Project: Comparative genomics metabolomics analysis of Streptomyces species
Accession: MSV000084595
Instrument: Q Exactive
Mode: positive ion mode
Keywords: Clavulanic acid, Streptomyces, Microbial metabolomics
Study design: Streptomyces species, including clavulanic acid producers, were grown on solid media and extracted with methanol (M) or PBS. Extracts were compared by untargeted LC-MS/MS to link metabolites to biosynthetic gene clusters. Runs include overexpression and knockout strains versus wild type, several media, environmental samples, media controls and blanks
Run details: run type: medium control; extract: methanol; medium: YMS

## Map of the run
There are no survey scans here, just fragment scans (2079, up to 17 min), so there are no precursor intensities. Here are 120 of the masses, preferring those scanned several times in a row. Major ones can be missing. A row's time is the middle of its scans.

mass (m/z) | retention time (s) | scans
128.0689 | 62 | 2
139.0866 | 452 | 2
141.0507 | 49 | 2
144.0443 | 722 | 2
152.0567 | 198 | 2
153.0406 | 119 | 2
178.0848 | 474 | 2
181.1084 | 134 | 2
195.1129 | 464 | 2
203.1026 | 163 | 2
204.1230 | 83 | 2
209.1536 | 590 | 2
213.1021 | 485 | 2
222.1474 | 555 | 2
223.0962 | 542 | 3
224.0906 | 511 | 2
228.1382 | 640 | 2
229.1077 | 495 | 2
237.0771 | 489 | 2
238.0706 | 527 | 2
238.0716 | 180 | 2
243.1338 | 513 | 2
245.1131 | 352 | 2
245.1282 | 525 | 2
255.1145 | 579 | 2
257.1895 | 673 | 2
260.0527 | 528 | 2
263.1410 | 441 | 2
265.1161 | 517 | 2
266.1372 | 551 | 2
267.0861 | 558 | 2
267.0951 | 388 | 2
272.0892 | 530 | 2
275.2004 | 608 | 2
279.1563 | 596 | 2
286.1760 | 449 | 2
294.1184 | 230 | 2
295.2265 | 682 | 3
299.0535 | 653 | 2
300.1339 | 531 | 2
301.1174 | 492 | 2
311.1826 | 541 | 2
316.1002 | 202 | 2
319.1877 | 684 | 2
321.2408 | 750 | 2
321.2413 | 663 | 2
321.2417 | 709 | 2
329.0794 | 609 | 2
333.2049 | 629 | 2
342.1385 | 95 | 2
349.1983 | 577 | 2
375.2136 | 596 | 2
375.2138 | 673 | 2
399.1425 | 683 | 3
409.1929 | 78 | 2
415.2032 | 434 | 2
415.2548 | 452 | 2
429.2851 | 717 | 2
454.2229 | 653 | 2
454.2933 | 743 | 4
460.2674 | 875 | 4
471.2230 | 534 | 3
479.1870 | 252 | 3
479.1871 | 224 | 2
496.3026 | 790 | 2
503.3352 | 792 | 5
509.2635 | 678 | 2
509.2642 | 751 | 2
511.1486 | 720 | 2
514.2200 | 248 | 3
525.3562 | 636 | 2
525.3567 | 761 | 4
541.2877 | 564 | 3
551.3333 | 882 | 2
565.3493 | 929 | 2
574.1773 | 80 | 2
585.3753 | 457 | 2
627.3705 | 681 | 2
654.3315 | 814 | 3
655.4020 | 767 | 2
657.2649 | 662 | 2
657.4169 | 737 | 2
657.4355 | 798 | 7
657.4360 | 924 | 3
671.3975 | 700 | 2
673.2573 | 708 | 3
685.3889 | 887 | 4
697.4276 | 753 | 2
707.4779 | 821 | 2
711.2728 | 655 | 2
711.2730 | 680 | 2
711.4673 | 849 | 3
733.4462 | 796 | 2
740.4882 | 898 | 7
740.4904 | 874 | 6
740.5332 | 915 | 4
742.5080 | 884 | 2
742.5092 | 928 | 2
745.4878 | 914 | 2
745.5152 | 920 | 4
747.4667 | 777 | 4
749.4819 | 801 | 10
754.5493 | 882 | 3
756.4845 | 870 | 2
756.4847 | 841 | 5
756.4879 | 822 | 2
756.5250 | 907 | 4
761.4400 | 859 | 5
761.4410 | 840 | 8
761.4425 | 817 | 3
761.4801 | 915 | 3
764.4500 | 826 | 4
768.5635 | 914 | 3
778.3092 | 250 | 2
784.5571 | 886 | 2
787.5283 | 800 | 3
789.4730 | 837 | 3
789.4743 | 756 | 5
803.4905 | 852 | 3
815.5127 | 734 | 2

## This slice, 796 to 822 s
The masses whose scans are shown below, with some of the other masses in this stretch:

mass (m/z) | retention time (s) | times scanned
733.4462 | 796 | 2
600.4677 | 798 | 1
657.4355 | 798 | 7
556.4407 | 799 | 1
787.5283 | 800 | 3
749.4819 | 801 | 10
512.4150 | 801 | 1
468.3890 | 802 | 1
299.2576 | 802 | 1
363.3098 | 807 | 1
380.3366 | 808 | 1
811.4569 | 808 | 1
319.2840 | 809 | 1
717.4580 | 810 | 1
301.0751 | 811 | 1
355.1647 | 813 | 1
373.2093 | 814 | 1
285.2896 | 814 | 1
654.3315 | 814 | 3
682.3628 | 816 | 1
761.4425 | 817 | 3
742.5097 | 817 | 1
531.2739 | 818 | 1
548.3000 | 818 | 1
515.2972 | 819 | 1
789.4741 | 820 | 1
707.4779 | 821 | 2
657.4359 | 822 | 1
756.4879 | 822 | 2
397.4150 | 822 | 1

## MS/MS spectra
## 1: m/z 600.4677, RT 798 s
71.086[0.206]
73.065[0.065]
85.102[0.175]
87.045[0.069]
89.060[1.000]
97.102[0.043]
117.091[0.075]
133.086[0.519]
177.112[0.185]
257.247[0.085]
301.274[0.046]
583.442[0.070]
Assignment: Neutral formula C30H62O10 ([M+NH4]+); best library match Polidocanol, SMILES C(COCCOCCOCCO)OCCOCCOCCOCCOCCOCCCCCCCCCCCC. Branching and double-bond position are not determined by this spectrum.
Assigned peaks: 583.442 C30H63O10+ (NH3 lost); 301.274 C18H37O3+; 257.247 C16H33O2+; 177.112 C8H17O4+; 133.086 C6H13O3+; 117.091 C6H13O2+; 97.102 C7H13+; 89.060 C4H9O2+; 87.045 C4H7O2+; 85.102 C6H13+; 73.065 C4H9O+; 71.086 C5H11+

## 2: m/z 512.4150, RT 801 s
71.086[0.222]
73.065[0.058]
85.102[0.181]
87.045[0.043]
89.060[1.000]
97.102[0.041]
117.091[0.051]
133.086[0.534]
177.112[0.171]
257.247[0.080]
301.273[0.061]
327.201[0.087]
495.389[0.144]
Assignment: [M+NH4]+ of C26H54O8; probably Dodecylheptaglycol, CCCCCCCCCCCCOCCOCCOCCOCCOCCOCCOCCO or a near isomer. Confidence 0.70.
Assigned peaks: 495.389 C26H55O8+ (NH3 lost); 327.201 C14H31O8+ (C12H27N lost); 257.247 C16H33O2+; 177.112 C8H17O4+; 133.086 C6H13O3+; 117.091 C6H13O2+; 97.102 C7H13+; 89.060 C4H9O2+; 87.045 C4H7O2+; 85.102 C6H13+; 73.065 C4H9O+; 71.086 C5H11+

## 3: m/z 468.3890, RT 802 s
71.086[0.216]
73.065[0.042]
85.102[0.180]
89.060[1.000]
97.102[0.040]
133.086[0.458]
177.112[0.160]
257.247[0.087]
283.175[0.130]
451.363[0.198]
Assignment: Tentatively Hexaethylene glycol monododecyl ether, CCCCCCCCCCCCOCCOCCOCCOCCOCCOCCO or a related isomer (C24H50O7, [M+NH4]+). Confidence 0.56.
Assigned peaks: 451.363 C24H51O7+ (NH3 lost); 283.175 C12H27O7+ (C12H27N lost); 257.247 C16H33O2+; 97.102 C7H13+; 85.102 C6H13+; 73.065 C4H9O+; 71.086 C5H11+

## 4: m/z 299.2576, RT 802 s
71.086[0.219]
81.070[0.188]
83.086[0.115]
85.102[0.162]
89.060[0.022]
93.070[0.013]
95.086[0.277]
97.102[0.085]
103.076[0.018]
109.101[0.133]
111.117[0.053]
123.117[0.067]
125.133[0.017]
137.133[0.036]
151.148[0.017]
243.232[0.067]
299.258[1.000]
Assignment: A weak lead: MG 15:0, C18H36O4, [M+H-H2O]+. Confidence 0.56.
Assigned peaks: 299.258 C18H35O3+ precursor; 243.232 C15H31O2+ (C3H4O lost); 151.148 C11H19+ (C7H16O3 lost); 137.133 C10H17+ (C8H18O3 lost); 125.133 C9H17+ (C9H18O3 lost); 123.117 C9H15+ (C9H20O3 lost); 111.117 C8H15+ (C10H20O3 lost); 109.101 C8H13+ (C10H22O3 lost); 103.076 C5H11O2+ (C13H24O lost); 97.102 C7H13+; 95.086 C7H11+; 93.070 C7H9+; 85.102 C6H13+; 83.086 C6H11+; 81.070 C6H9+; 71.086 C5H11+

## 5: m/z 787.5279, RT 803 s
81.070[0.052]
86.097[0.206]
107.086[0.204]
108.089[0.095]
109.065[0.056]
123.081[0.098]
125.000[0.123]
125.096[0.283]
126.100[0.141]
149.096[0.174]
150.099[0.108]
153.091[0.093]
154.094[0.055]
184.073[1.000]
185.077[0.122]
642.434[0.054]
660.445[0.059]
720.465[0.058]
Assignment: By mass alone: 149.096 C10H13O+, 125.096 C8H13O+, 123.081 C8H11O+, 109.065 C7H9O+, 107.086 C8H11+, 86.097 C5H12N+, 81.070 C6H9+. No confident formula. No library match.

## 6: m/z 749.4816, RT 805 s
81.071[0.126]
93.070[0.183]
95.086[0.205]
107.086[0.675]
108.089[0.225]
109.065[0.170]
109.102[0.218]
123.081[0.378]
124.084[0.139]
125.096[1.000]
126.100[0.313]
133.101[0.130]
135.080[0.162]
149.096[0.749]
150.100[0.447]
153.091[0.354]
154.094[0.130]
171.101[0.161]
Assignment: Tentative composition C42H69O11+. A better scan would help confirm this. Confidence 0.86.
Assigned peaks: 171.101 C9H15O3+; 153.091 C9H13O2+; 149.096 C10H13O+; 135.080 C9H11O+; 133.101 C10H13+; 125.096 C8H13O+; 123.081 C8H11O+; 109.102 C8H13+; 109.065 C7H9O+; 107.086 C8H11+; 95.086 C7H11+; 93.070 C7H9+; 81.071 C6H9+

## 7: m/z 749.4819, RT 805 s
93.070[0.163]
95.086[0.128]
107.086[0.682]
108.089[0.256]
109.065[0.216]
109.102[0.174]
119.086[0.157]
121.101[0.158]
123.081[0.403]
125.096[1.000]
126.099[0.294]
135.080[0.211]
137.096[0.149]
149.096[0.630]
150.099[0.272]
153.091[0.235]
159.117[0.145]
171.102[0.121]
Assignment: Ion formula C42H69O11+; adduct and structure open. A better scan would help confirm this. Confidence 0.93.
Assigned peaks: 171.102 C9H15O3+; 159.117 C12H15+; 153.091 C9H13O2+; 149.096 C10H13O+; 137.096 C9H13O+; 135.080 C9H11O+; 125.096 C8H13O+; 123.081 C8H11O+; 121.101 C9H13+; 119.086 C9H11+; 109.102 C8H13+; 109.065 C7H9O+; 107.086 C8H11+; 95.086 C7H11+; 93.070 C7H9+

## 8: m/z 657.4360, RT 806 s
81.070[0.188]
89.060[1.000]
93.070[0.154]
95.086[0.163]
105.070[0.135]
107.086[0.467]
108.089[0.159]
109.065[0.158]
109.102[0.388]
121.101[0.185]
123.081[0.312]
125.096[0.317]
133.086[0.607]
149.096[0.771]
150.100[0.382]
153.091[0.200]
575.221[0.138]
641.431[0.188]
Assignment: Tentatively C=CC=CCCC1OC2CCC3(C)OC4C(O)CC5(C)OC(CCC=C(C)C(C)=CC=O)C(C)CC5OC4CC3OC2CCC1(C)O or a related isomer (C39H60O8, [M+H]+). Confidence 0.51.
Assigned peaks: 153.091 C9H13O2+; 149.096 C10H13O+; 125.096 C8H13O+; 123.081 C8H11O+; 121.101 C9H13+; 109.102 C8H13+; 109.065 C7H9O+; 107.086 C8H11+; 105.070 C8H9+; 95.086 C7H11+; 93.070 C7H9+; 81.070 C6H9+
Ranked candidates for C39H60O8 [M+H]+: C=CC=CCCC1OC2CCC3(C)OC4C(O)CC5(C)OC(CCC=C(C)C(C)=CC=O)C(C)CC5OC4CC3OC2CCC1(C)O (0.29); C=CC=CCCC1CC(C)(O)CC2OC3CC4OC5CC(C)C(CCC=C(C)C(C)=CC=O)OC5(C)CC(O)C4OC3(C)CCC2O1 (0.09); other (0.62)

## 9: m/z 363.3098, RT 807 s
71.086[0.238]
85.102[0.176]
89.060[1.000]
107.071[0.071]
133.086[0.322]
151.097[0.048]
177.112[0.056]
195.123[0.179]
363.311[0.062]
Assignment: Ion formula C20H43O5+; adduct and structure open. Confidence 1.00.
Assigned peaks: 363.311 C20H43O5+ precursor; 195.123 C8H19O5+ (C12H24 lost); 151.097 C6H15O4+; 107.071 C4H11O3+; 85.102 C6H13+; 71.086 C5H11+

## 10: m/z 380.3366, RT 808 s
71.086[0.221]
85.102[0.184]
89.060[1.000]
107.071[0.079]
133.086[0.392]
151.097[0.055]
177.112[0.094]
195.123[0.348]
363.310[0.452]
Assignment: [M+NH4]+ of C20H42O5; probably 3,6,9,12-Tetraoxatetracosan-1-ol, CCCCCCCCCCCCOCCOCCOCCOCCO or a near isomer. Confidence 0.82.
Assigned peaks: 363.310 C20H43O5+ (NH3 lost); 195.123 C8H19O5+ (C12H27N lost); 151.097 C6H15O4+; 107.071 C4H11O3+; 85.102 C6H13+; 71.086 C5H11+

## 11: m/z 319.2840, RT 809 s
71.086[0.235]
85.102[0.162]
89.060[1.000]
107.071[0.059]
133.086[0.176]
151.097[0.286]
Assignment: [M+H]+, C18H38O4, CCCCCCCCCCCCOCCOCCOCCO, Triethylene Glycol Monododecyl Ether [level 2] Chain, branch and double-bond positions are not determined.
Assigned peaks: 151.097 C6H15O4+ (C12H24 lost); 107.071 C4H11O3+; 85.102 C6H13+; 71.086 C5H11+

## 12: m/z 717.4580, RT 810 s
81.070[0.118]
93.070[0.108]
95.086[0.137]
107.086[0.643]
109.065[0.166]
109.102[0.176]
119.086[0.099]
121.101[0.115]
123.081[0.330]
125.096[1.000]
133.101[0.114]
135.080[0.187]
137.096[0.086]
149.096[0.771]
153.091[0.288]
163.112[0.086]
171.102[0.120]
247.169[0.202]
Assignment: Ion formula C41H65O10+; adduct and structure open. Confidence 0.93.
Assigned peaks: 247.169 C16H23O2+; 171.102 C9H15O3+; 163.112 C11H15O+; 153.091 C9H13O2+; 149.096 C10H13O+; 137.096 C9H13O+; 135.080 C9H11O+; 133.101 C10H13+; 125.096 C8H13O+; 123.081 C8H11O+; 121.101 C9H13+; 119.086 C9H11+; 109.102 C8H13+; 109.065 C7H9O+; 107.086 C8H11+; 95.086 C7H11+; 93.070 C7H9+; 81.070 C6H9+

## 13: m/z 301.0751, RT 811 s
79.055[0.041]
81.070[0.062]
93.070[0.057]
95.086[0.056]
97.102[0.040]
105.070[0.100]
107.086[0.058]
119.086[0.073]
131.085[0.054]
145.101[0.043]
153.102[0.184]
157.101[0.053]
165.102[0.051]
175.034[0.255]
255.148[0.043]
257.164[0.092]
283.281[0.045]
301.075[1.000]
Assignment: Tentative composition C14H13N4O2S+. A better scan would help confirm this.

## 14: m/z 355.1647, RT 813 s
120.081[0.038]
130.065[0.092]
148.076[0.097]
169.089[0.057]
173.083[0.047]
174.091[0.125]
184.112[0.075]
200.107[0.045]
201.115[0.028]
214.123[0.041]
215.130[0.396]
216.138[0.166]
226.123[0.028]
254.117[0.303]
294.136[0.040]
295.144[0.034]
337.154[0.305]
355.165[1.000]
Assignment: [M+H]+ of C20H22N2O4; best candidate, uncertain: Asperorydine H, CNc1cccc2c1C(=O)C1C3C(O)=C(C(C)=O)C(=O)N3C(C)(C)C1C2. Confidence 0.66.
Assigned peaks: 355.165 C20H23N2O4+ precursor; 337.154 C20H21N2O3+ (H2O lost); 295.144 C18H19N2O2+ (C2H4O2 lost); 254.117 C16H16NO2+ (C4H7NO2 lost); 226.123 C15H16NO+ (C5H7NO3 lost); 216.138 C14H18NO+ (C6H5NO3 lost); 215.130 C14H17NO+•; 214.123 C14H16NO+ (C6H7NO3 lost); 200.107 C13H14NO+ (C7H9NO3 lost); 184.112 C13H14N+ (C7H9NO4 lost); 174.091 C11H12NO+ (C9H11NO3 lost); 173.083 C11H11NO+•; 169.089 C12H11N+•; 148.076 C9H10NO+; 130.065 C9H8N+; 120.081 C8H10N+
Ranked candidates for C20H22N2O4 [M+H]+: Asperorydine H, CNc1cccc2c1C(=O)C1C3C(O)=C(C(C)=O)C(=O)N3C(C)(C)C1C2 (0.66); other (0.34)

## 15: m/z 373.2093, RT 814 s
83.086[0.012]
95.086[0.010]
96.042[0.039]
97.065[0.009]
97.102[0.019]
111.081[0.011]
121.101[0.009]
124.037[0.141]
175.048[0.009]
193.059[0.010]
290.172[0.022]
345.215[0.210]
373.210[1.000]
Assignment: Tentative composition C19H30N2NaO4+. Confidence 0.51.
Assigned peaks: 373.210 C19H30N2NaO4+ precursor; 345.215 C18H30N2NaO3+ (CO lost); 290.172 C15H25NNaO3+ (C4H5NO lost); 193.059 C7H10N2NaO3+ (C12H20O lost); 175.048 C7H8N2NaO2+ (C12H22O2 lost); 124.037 C4H7NNaO2+; 121.101 C9H13+; 111.081 C7H11O+; 97.102 C7H13+; 97.065 C6H9O+; 96.042 C3H7NNaO+; 95.086 C7H11+; 83.086 C6H11+

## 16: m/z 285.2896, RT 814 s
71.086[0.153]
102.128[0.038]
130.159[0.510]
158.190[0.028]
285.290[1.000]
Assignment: Likely formula C17H36N2O ([M+H]+, ion C17H37N2O+). Confidence 0.85.
Assigned peaks: 285.290 C17H37N2O+ precursor; 158.190 C10H24N+ (C7H13NO lost); 130.159 C8H20N+ (C9H17NO lost); 102.128 C6H16N+ (C11H21NO lost); 71.086 C5H11+

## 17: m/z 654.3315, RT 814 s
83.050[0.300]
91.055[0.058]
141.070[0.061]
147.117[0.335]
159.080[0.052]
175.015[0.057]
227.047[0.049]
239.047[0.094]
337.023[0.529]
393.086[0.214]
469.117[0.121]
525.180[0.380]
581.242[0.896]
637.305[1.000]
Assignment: [M+NH4]+ of C33H50O8P2; best candidate, uncertain: CC(C)(C)c1ccc(OP2(=O)OCC3(CO2)COP(=O)(Oc2ccc(C(C)(C)C)cc2C(C)(C)C)OC3)c(C(C)(C)C)c1. Confidence 0.65.
Assigned peaks: 637.305 C33H51O8P2+ (NH3 lost); 581.242 C29H43O8P2+ (C4H11N lost); 525.180 C25H35O8P2+ (C8H19N lost); 469.117 C21H27O8P2+ (C12H27N lost); 393.086 C15H23O8P2+; 337.023 C11H15O8P2+; 239.047 C11H12O4P+; 227.047 C10H12O4P+; 175.015 C6H8O4P+; 159.080 C11H11O+; 147.117 C11H15+; 141.070 C11H9+; 91.055 C7H7+; 83.050 C5H7O+
Ranked candidates for C33H50O8P2 [M+NH4]+: CC(C)(C)c1ccc(OP2(=O)OCC3(CO2)COP(=O)(Oc2ccc(C(C)(C)C)cc2C(C)(C)C)OC3)c(C(C)(C)C)c1 (0.65); other (0.35)

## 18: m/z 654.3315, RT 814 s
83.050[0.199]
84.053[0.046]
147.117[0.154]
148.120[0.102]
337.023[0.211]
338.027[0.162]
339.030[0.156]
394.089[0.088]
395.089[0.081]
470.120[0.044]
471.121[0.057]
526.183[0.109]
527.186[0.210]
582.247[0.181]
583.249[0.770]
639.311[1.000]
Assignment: Tentative composition C33H54NO8P2+. A better scan would help confirm this. Confidence 0.76.
Assigned peaks: 639.311 C32H51NO8P2+•; 338.027 C18H12O3P2+•; 337.023 C11H15O8P2+; 147.117 C11H15+; 83.050 C5H7O+

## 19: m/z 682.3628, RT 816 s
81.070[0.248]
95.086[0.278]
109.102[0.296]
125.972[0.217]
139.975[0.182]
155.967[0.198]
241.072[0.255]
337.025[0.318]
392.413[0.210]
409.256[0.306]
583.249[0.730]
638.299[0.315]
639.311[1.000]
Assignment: By mass alone: 109.102 C8H13+, 95.086 C7H11+, 81.070 C6H9+. No confident formula. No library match.

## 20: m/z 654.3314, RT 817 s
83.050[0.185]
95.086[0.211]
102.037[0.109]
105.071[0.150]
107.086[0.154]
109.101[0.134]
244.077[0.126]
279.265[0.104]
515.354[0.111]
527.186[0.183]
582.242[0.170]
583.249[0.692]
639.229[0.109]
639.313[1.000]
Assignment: Tentative composition C33H54NO8P2+. A better scan would help confirm this.

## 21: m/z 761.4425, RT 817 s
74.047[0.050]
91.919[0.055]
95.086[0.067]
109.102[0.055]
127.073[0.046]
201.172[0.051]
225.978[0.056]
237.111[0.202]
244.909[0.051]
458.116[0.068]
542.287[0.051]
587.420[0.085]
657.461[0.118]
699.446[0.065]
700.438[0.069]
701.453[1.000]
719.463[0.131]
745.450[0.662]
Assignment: Tentative composition C40H66NaO12+. This ion alone may not settle the call.

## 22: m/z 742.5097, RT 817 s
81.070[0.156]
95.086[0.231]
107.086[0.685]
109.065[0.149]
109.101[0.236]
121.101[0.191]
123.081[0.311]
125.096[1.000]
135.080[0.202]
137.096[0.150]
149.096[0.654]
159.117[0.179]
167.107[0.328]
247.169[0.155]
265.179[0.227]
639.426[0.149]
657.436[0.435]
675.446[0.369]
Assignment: [M+NH4]+ of C40H68O11; best candidate, uncertain: Nigericin, COC1CC(CC2CCC(C)C(C(C)C(=O)O)O2)OC2(OC(C)(C3CCC(C)(C4OC(C5OC(O)(CO)C(C)CC5C)CC4C)O3)CC2C)C1C. Confidence 0.52.
Assigned peaks: 675.446 C39H63O9+; 657.436 C39H61O8+; 639.426 C39H59O7+; 265.179 C16H25O3+; 247.169 C16H23O2+; 167.107 C10H15O2+; 159.117 C12H15+; 149.096 C10H13O+; 137.096 C9H13O+; 135.080 C9H11O+; 125.096 C8H13O+; 123.081 C8H11O+; 121.101 C9H13+; 109.101 C8H13+; 109.065 C7H9O+; 107.086 C8H11+; 95.086 C7H11+; 81.070 C6H9+
Ranked candidates for C40H68O11 [M+NH4]+: Nigericin, COC1CC(CC2CCC(C)C(C(C)C(=O)O)O2)OC2(OC(C)(C3CCC(C)(C4OC(C5OC(O)(CO)C(C)CC5C)CC4C)O3)CC2C)C1C (0.52); Abierixin, COC1CC(CC(O)CCC(C)C=C(C)C(=O)O)OC2(OC(C)(C3CCC(C)(C4OC(C5OC(O)(CO)C(C)CC5C)CC4C)O3)CC2C)C1C (0.12); CC1CC(C)C(O)(CO)OC1C1CC(C)C(C2(C)CCC(C3(C)CC(C)C4(OC(CC5CCC(C)C(C(C)C(=O)O)O5)CC(CO)C4C)O3)O2)O1 (0.04); other (0.32)

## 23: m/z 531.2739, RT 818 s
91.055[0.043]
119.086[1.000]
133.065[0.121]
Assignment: Ranked ion formulas (unconfirmed): C33H39O6+, score 0.81. Assuming C33H39O6+: fragments: 133.065 C9H9O+, 119.086 C9H11+, 91.055 C7H7+. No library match.

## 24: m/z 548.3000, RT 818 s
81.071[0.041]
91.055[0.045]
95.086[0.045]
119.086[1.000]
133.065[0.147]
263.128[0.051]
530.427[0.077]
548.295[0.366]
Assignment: Ranked ion formulas (unconfirmed): C33H42NO6+, score 0.72. Assuming C33H42NO6+: fragment formulas: 263.128 C15H19O4+, 133.065 C9H9O+, 119.086 C9H11+, 95.086 C7H11+, 91.055 C7H7+, 81.071 C6H9+. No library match.

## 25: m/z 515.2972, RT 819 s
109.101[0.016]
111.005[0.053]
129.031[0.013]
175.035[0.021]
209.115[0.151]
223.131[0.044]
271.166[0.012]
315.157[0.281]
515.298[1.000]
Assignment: Tentative composition C28H44NaO7+. Confidence 0.51.
Assigned peaks: 515.298 C28H44NaO7+ precursor; 315.157 C17H24NaO4+; 271.166 C16H24NaO2+; 223.131 C11H20NaO3+; 209.115 C10H18NaO3+; 129.031 C7H6NaO+; 111.005 C3H4NaO3+; 109.101 C8H13+

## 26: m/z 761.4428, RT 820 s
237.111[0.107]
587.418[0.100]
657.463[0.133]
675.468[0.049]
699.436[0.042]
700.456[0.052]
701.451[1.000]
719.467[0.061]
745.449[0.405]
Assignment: Tentative composition C40H66NaO12+. This ion alone may not settle the call.

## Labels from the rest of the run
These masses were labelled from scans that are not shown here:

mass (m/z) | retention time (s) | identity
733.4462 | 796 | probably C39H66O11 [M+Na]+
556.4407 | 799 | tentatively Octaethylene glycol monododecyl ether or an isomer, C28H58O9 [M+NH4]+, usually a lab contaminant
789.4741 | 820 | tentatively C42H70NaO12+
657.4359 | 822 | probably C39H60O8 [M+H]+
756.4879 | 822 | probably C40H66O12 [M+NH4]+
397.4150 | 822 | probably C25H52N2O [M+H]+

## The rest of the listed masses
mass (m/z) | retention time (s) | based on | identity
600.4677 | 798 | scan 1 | putatively Polidocanol or an isomer, C30H62O10 [M+NH4]+, usually a lab contaminant
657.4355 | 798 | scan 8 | tentatively C=CC=CCCC1OC2CCC3(C)OC4C(O)CC5(C)OC(CCC=C(C)C(C)=CC=O)C(C)CC5OC4CC3OC2CCC1(C)O or an isomer, C39H60O8 [M+H]+
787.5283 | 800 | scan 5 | unassigned
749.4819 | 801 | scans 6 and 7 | tentatively C42H69O11+
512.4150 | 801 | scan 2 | likely Dodecylheptaglycol or an isomer, C26H54O8 [M+NH4]+, usually a lab contaminant
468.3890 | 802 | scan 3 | tentatively Hexaethylene glycol monododecyl ether or an isomer, C24H50O7 [M+NH4]+, usually a lab contaminant
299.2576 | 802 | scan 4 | tentatively MG 15:0, C18H36O4 [M+H-H2O]+
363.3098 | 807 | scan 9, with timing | probably [M+H]+ of the molecule that gives 380.3366 (likely 3,6,9,12-Tetraoxatetracosan-1-ol or an isomer), usually a lab contaminant
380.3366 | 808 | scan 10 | likely 3,6,9,12-Tetraoxatetracosan-1-ol or an isomer, C20H42O5 [M+NH4]+, usually a lab contaminant
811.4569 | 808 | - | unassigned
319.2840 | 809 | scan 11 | putatively Triethylene Glycol Monododecyl Ether or an isomer, C18H38O4 [M+H]+, usually a lab contaminant
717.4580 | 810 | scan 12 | C41H65O10+
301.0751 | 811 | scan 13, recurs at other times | tentatively C14H13N4O2S+ (perhaps background, or a peak's tail)
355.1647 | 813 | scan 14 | tentatively Asperorydine H, C20H22N2O4 [M+H]+
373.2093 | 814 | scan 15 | tentatively C19H30N2NaO4+
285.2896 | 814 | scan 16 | probably C17H36N2O [M+H]+
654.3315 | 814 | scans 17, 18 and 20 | tentatively CC(C)(C)c1ccc(OP2(=O)OCC3(CO2)COP(=O)(Oc2ccc(C(C)(C)C)cc2C(C)(C)C)OC3)c(C(C)(C)C)c1, C33H50O8P2 [M+NH4]+, usually a lab contaminant
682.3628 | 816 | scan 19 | unassigned
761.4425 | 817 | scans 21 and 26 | tentatively C40H66NaO12+
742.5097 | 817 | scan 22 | tentatively Nigericin, C40H68O11 [M+NH4]+
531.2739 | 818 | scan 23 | unassigned
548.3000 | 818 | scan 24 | unassigned
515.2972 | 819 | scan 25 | tentatively C28H44NaO7+
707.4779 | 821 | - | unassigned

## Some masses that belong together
- At 808 s, 2 masses probably come from one molecule, likely 3,6,9,12-Tetraoxatetracosan-1-ol or an isomer (C20H42O5), usually a lab contaminant: 380.3366 [M+NH4]+ and 363.3098 [M+H]+.